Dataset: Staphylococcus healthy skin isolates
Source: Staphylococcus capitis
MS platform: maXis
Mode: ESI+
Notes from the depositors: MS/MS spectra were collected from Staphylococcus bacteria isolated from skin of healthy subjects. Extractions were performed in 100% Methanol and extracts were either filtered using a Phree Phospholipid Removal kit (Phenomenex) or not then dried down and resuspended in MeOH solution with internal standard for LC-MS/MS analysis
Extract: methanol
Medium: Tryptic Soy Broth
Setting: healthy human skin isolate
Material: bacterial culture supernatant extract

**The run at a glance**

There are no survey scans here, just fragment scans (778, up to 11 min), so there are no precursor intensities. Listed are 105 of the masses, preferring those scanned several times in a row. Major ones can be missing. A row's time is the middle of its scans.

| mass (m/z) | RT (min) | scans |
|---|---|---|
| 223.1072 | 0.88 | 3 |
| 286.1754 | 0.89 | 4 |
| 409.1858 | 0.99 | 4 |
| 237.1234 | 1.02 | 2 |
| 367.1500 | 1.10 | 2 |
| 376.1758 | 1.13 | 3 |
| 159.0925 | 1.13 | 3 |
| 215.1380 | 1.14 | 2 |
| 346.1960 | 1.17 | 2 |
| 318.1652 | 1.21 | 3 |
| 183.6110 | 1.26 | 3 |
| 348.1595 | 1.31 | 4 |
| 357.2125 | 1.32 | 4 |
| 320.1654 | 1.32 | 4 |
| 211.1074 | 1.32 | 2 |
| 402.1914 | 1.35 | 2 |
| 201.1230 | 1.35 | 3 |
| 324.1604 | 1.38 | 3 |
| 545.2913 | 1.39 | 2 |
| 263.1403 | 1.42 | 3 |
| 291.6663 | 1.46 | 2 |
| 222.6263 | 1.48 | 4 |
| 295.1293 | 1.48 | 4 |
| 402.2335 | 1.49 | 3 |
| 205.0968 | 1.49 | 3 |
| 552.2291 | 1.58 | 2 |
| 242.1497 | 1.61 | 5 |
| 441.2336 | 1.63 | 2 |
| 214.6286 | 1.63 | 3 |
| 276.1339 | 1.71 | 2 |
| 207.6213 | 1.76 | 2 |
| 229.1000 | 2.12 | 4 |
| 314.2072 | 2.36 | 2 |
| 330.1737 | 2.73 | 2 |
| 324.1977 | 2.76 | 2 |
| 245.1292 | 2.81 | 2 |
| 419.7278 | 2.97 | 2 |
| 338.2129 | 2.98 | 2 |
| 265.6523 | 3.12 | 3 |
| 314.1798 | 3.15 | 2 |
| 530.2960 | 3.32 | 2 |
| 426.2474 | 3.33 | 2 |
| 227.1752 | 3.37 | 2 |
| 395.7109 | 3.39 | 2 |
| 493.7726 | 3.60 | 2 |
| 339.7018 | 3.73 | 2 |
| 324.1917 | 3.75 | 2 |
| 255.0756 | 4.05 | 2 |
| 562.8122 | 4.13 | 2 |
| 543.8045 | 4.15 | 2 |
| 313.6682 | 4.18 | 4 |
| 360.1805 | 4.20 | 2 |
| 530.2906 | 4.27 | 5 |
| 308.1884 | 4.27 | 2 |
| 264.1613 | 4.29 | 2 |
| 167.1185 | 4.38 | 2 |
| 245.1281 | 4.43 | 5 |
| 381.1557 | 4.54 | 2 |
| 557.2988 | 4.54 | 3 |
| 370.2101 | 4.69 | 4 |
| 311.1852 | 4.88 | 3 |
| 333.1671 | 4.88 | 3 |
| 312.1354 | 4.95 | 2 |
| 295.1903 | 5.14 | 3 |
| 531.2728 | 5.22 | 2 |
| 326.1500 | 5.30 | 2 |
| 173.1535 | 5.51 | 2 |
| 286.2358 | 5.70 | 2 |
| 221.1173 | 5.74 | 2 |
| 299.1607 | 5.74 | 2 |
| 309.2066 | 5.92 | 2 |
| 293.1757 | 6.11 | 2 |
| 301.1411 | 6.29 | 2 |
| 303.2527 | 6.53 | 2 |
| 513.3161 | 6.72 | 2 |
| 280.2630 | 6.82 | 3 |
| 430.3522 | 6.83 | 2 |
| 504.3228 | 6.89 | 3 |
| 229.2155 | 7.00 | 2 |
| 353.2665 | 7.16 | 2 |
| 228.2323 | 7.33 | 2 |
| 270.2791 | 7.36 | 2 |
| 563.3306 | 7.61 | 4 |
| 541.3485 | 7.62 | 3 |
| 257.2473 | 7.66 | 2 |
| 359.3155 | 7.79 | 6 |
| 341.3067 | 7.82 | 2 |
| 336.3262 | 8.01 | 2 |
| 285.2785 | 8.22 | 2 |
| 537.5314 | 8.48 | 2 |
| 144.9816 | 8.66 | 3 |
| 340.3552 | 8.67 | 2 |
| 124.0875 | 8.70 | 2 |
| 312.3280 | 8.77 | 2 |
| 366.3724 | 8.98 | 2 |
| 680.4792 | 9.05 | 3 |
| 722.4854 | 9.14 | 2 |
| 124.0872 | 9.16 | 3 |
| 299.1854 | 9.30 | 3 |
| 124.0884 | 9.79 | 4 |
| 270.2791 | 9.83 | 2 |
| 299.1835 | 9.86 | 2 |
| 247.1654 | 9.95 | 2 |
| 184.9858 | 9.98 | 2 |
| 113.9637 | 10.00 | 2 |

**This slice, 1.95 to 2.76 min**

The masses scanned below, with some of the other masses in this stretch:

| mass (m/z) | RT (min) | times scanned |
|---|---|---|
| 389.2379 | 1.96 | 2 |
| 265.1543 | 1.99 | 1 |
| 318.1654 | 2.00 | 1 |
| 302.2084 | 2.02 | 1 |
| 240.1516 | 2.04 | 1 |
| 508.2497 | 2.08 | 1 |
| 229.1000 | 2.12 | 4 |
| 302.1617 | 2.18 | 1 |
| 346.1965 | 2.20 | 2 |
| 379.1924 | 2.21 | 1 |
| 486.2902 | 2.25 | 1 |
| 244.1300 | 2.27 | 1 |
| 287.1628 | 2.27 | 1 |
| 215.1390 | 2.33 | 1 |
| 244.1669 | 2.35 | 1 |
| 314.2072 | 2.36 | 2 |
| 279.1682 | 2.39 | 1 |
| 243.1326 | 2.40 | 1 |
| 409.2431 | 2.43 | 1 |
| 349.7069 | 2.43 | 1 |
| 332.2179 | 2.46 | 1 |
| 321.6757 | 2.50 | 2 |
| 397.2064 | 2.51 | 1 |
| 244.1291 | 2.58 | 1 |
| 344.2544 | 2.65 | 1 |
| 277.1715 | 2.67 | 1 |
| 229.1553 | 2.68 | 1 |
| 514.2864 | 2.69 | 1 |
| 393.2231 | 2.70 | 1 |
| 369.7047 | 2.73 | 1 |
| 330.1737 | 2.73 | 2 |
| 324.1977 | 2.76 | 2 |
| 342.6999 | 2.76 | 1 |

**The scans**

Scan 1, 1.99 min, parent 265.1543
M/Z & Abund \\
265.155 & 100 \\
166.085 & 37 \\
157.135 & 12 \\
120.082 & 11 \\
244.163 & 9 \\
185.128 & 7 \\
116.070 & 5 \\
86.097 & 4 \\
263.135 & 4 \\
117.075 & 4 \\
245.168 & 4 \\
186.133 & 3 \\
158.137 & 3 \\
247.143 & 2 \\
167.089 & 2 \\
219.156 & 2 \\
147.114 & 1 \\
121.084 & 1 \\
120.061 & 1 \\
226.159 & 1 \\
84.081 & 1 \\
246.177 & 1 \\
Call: Ion formula probably C14H21N2O3+. Class: Carboxylic acids and derivatives.
Assigned peaks:
265.155 = C14H21N2O3+ (precursor)
247.143 = C14H19N2O2+ loss of H2O
185.128 = C9H17N2O2+ loss of C5H4O
166.085 = C9H12NO2+ loss of C5H9NO
157.135 = C8H17N2O+
120.082 = C8H10N+
116.070 = C5H10NO2+
86.097 = C5H12N+

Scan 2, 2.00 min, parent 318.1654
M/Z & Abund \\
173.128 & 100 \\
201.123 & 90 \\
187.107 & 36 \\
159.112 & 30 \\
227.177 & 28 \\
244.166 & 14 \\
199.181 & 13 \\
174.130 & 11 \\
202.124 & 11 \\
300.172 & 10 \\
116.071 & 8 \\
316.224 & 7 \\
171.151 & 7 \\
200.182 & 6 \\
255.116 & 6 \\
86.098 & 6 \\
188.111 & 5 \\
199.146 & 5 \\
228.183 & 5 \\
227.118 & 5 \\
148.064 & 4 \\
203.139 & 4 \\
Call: Ion C13H24N3O6+, likely [M+H]+ of C13H23N3O6; structure open.
Assigned peaks:
244.166 = C11H22N3O3+ loss of C2H2O3
227.177 = C12H23N2O2+ loss of CHNO4
201.123 = C9H17N2O3+
199.181 = C11H23N2O+
187.107 = C8H15N2O3+
173.128 = C8H17N2O2+
159.112 = C7H15N2O2+
116.071 = C5H10NO2+

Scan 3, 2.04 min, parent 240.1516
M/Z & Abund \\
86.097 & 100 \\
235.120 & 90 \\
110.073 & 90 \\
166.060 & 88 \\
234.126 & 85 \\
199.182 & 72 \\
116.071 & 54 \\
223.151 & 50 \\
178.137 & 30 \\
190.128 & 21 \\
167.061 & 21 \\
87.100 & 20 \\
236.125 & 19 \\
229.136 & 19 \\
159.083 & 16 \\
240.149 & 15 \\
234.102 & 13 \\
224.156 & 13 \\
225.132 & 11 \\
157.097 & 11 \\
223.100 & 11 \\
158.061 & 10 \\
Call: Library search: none. No formula scored well. By mass alone: 86.097 C5H12N+. Commonly read as 86.097 (leucine or isoleucine immonium), though other structures fit.

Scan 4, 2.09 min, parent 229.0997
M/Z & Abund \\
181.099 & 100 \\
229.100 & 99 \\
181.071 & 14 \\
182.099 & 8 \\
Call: Tentatively cyclo(methionylpropyl), CSCCC1NC(=O)C2CCCN2C1=O or a related isomer (C10H16N2O2S, [M+H]+). Class: Carboxylic acids and derivatives.
Assigned peaks:
229.100 = C10H17N2O2S+ (precursor)
181.099 = C9H13N2O2+ loss of CH4S

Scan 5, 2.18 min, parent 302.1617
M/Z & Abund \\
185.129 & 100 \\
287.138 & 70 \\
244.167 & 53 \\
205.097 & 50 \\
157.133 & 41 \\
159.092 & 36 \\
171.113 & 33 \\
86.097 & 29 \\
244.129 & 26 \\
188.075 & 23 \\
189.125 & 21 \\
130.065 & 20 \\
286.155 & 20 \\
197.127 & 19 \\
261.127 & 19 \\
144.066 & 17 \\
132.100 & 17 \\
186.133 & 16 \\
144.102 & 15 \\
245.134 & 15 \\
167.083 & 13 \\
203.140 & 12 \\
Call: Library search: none. No formula scored well. By mass alone: 86.097 C5H12N+. Commonly read as 86.097 (leucine or isoleucine immonium), though other structures fit.

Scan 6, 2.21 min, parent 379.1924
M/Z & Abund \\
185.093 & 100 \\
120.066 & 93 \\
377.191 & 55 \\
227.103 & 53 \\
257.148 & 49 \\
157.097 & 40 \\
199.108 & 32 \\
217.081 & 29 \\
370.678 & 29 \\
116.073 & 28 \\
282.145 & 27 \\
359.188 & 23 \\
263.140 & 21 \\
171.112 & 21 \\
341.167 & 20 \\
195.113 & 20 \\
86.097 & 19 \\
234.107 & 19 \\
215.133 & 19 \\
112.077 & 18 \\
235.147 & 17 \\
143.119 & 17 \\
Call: Ion C16H28N4NaO5+, likely [M+Na]+ of C16H28N4O5; structure open. Another ion of the same compound would help confirm this.
Assigned peaks:
263.140 = C14H19N2O3+
143.119 = C7H15N2O+
120.066 = C4H10NO3+
112.077 = C6H10NO+
86.097 = C5H12N+

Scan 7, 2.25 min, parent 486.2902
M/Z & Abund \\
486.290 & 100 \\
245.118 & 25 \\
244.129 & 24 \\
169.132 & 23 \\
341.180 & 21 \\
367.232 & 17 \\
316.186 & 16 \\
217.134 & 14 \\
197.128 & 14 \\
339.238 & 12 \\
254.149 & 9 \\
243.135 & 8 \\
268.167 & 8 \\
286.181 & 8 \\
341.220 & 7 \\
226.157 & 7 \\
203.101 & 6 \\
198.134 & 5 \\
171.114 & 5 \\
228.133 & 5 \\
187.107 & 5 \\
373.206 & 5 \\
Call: Ion formula probably C22H40N5O7+. This scan alone may not settle the call.
Assigned peaks:
486.290 = C22H40N5O7+ (precursor)
373.206 = C16H29N4O6+
367.232 = C18H31N4O4+
341.180 = C15H25N4O5+
316.186 = C14H26N3O5+
268.167 = C13H22N3O3+
254.149 = C12H20N3O3+
245.118 = C15H17O3+
244.129 = C10H18N3O4+
217.134 = C13H17N2O+
197.128 = C10H17N2O2+
187.107 = C8H15N2O3+
171.114 = C8H15N2O2+
169.132 = C9H17N2O+

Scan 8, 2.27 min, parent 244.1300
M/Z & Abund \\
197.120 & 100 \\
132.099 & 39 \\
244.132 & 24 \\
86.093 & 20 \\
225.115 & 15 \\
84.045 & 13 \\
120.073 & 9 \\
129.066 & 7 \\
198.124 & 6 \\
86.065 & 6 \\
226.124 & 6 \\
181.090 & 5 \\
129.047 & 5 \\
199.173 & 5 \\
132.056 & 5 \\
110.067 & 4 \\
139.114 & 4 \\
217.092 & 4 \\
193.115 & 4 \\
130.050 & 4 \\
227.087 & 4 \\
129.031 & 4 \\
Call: Ion formula probably C10H18N3O4+. This scan alone may not settle the call.

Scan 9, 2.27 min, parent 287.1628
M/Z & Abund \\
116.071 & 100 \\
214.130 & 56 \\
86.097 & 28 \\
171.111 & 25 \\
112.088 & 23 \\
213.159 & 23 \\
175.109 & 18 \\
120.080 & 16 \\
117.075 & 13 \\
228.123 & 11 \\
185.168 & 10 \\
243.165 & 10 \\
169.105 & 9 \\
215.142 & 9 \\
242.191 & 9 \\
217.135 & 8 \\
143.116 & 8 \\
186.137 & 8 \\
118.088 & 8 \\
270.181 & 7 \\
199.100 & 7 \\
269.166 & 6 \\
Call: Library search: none. No formula scored well. By mass alone: 118.088 C5H12NO2+, 116.071 C5H10NO2+, 86.097 C5H12N+. Commonly read as 86.097 (leucine or isoleucine immonium), though other structures fit.

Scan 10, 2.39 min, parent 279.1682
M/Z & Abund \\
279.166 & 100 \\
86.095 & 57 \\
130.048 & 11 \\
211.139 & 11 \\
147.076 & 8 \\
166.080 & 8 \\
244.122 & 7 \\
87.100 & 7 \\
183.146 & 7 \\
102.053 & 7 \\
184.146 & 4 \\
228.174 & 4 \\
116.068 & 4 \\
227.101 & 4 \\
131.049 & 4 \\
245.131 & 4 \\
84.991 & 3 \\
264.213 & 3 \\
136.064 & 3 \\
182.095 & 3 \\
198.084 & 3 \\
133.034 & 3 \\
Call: Ion C15H23N2O3+, likely [M+H]+ of C15H22N2O3; structure open. This scan alone may not settle the call.
Possible structures for C15H22N2O3 [M+H]+ (probability):
H-Leu-Phe-OH, CC(C)CC(N)C(=O)NC(Cc1ccccc1)C(=O)O, p=10%
H-Ile-Phe, CCC(C)C(N)C(=O)NC(Cc1ccccc1)C(=O)O, p=5%
2-(2-aminohexanoylamino)-3-phenylpropanoic acid, CCCCC(N)C(=O)NC(Cc1ccccc1)C(=O)O, p=3%
not listed, p=82%
Assigned peaks:
245.131 = C14H17N2O2+
182.095 = C13H12N+
147.076 = C5H11N2O3+
130.048 = C5H8NO3+
86.095 = C5H12N+
84.991 = C3HO3+

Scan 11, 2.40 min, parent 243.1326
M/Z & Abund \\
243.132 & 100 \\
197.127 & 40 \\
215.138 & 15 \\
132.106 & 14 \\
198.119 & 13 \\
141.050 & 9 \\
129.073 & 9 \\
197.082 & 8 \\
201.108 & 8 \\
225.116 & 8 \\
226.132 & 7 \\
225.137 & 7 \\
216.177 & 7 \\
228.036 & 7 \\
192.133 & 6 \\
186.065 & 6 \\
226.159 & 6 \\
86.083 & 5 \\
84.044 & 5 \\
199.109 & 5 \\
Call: Composition C11H19N2O4+; not identified further. This scan alone may not settle the call.

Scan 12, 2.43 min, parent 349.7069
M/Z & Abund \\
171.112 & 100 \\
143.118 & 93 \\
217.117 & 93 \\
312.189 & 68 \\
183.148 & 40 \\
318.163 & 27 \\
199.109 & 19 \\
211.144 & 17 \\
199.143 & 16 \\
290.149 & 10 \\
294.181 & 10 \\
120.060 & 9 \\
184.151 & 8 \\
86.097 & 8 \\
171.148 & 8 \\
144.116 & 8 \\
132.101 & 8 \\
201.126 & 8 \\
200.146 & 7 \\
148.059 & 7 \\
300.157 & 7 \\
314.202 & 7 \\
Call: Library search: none. No formula scored well. By mass alone: 86.097 C5H12N+.

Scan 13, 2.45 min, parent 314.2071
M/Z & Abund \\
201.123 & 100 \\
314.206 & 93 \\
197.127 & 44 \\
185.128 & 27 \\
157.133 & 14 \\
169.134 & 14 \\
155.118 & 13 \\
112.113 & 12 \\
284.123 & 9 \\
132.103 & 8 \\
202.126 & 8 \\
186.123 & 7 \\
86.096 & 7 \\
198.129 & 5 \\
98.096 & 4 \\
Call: Composition C15H28N3O4+; not identified further. Class: Carboxylic acids and derivatives. This scan alone may not settle the call.
Assigned peaks:
314.206 = C15H28N3O4+ (precursor)
201.123 = C9H17N2O3+
197.127 = C10H17N2O2+
186.123 = C8H16N3O2+
185.128 = C9H17N2O2+
169.134 = C9H17N2O+
157.133 = C8H17N2O+
155.118 = C8H15N2O+
132.103 = C6H14NO2+
112.113 = C7H14N+
98.096 = C6H12N+
86.096 = C5H12N+

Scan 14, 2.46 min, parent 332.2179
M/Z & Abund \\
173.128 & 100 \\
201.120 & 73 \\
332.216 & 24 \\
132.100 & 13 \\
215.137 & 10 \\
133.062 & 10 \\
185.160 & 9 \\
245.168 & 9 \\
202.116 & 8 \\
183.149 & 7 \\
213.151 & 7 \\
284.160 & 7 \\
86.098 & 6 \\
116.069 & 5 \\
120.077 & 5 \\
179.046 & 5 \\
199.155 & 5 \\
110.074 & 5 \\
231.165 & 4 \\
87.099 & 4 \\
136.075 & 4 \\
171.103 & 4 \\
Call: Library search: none. No formula scored well. By mass alone: 116.069 C5H10NO2+, 86.098 C5H12N+.

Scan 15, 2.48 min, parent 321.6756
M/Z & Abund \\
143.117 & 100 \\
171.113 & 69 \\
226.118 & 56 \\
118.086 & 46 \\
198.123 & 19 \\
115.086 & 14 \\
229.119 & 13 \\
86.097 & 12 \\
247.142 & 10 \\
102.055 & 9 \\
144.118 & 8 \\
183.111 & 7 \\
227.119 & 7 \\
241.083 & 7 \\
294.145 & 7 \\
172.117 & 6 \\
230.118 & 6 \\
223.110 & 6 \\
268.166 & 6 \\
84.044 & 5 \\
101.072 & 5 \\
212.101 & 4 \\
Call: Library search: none. No formula scored well. By mass alone: 118.086 C5H12NO2+, 115.086 C5H11N2O+, 102.055 C4H8NO2+, 86.097 C5H12N+.

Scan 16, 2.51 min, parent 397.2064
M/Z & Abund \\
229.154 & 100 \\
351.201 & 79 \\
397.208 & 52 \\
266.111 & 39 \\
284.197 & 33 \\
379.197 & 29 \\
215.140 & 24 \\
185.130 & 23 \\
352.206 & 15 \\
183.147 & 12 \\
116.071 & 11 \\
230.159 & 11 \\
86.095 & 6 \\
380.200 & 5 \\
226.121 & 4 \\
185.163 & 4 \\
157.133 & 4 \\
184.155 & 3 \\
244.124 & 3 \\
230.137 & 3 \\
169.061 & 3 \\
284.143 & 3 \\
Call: Ion C18H29N4O6+, likely [M+H]+ of C18H28N4O6; structure open.
Possible structures for C18H28N4O6 [M+H]+ (probability):
CCC(C)C(NC(=O)C1CCCN1C(=O)CNC(=O)C1CCC(=O)N1)C(=O)O (in silico), p=6%
CC(C)CC(NC(=O)C1CCCN1C(=O)CNC(=O)C1CCC(=O)N1)C(=O)O (in silico), p=4%
not listed, p=90%
Assigned peaks:
397.208 = C18H29N4O6+ (precursor)
379.197 = C18H27N4O5+ loss of H2O
351.201 = C17H27N4O4+ loss of CH2O2
284.197 = C14H26N3O3+
266.111 = C12H16N3O4+
229.154 = C11H21N2O3+
226.121 = C15H16NO+
185.130 = C9H17N2O2+
116.071 = C5H10NO2+
86.095 = C5H12N+

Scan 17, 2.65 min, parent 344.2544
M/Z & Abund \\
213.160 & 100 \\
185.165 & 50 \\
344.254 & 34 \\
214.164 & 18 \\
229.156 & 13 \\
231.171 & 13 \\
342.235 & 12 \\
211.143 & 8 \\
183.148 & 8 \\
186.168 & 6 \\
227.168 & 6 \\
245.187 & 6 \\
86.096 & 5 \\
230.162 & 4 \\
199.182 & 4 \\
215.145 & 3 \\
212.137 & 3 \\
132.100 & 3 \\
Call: Tentatively Ile-Val-Leu, CCC(C)C(N)C(=O)NC(C(=O)NC(CC(C)C)C(=O)O)C(C)C or a related isomer (C17H33N3O4, [M+H]+).
Assigned peaks:
344.254 = C17H34N3O4+ (precursor)
245.187 = C12H25N2O3+ loss of C5H9NO
231.171 = C11H23N2O3+
213.160 = C11H21N2O2+
211.143 = C11H19N2O2+
185.165 = C10H21N2O+
183.148 = C10H19N2O+
86.096 = C5H12N+

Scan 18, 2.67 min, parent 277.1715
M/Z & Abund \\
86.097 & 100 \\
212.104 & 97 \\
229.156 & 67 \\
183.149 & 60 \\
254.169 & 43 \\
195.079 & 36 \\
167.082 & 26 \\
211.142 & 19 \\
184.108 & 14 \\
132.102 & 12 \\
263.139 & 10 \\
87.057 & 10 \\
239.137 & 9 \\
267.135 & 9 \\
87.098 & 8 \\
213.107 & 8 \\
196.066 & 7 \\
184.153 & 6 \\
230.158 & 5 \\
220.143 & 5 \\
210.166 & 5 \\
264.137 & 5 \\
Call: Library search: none. No formula scored well. By mass alone: 87.057 C3H7N2O+, 86.097 C5H12N+. Commonly read as 86.097 (leucine or isoleucine immonium), though other structures fit.

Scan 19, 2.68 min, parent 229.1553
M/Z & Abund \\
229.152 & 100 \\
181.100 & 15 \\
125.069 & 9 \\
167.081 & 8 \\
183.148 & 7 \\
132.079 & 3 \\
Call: Ion C11H21N2O3+, likely [M+H]+ of C11H20N2O3; structure open. This scan alone may not settle the call.
Assigned peaks:
229.152 = C11H21N2O3+ (precursor)
183.148 = C10H19N2O+ loss of CH2O2
167.081 = C8H11N2O2+
125.069 = C6H9N2O+

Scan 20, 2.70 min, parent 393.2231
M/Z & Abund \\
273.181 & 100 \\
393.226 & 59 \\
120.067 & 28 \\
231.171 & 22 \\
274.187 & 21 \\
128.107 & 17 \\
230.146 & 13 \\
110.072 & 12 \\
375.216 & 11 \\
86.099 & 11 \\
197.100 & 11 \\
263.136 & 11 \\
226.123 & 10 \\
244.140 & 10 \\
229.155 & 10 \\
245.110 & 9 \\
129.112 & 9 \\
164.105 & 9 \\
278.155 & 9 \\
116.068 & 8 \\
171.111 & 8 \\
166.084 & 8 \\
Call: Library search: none. No formula scored well. Precursor loses H2O to 375.216, C6H10O5 to 231.171.

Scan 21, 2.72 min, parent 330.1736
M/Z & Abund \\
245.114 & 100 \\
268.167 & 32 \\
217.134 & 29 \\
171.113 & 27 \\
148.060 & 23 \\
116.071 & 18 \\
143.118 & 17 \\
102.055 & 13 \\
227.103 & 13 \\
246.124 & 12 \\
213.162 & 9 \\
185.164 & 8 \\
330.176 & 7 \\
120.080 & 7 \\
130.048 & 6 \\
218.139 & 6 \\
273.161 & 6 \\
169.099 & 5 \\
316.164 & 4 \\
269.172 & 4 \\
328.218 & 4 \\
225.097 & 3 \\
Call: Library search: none. No formula scored well. By mass alone: 116.071 C5H10NO2+, 102.055 C4H8NO2+.

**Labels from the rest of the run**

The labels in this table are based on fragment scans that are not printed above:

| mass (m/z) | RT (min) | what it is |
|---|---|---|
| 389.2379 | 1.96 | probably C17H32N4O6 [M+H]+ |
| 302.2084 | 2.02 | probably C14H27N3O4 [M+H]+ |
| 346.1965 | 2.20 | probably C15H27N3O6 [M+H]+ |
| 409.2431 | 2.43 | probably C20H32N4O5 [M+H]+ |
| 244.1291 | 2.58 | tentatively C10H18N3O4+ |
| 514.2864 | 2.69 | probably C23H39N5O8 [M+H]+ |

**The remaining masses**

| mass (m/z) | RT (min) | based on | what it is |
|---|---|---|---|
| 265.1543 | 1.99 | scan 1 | tentatively C14H21N2O3+ |
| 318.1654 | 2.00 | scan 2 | probably C13H23N3O6 [M+H]+ |
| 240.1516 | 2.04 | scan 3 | no label |
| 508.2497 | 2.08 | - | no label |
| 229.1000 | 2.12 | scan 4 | tentatively cyclo(methionylpropyl) or an isomer, C10H16N2O2S [M+H]+ |
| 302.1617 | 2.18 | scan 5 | no label |
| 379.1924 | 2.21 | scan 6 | probably C16H28N4O5 [M+Na]+ |
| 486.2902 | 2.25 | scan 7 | tentatively C22H40N5O7+ |
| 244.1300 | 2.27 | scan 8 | tentatively C10H18N3O4+ |
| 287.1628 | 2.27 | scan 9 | no label |
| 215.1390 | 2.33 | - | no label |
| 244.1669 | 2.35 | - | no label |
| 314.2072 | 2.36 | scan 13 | probably C15H28N3O4+ |
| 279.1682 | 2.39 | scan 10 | probably C15H22N2O3 [M+H]+ |
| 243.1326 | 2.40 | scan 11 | probably C11H19N2O4+ |
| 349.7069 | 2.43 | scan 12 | no label |
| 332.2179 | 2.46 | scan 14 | no label |
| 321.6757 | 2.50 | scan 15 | no label |
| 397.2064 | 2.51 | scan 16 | probably C18H28N4O6 [M+H]+ |
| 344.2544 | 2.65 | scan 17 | tentatively Ile-Val-Leu or an isomer, C17H33N3O4 [M+H]+ |
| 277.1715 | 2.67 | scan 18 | no label |
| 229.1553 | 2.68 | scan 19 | probably C11H20N2O3 [M+H]+ |
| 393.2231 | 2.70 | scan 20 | no label |
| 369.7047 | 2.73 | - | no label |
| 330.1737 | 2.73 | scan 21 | no label |
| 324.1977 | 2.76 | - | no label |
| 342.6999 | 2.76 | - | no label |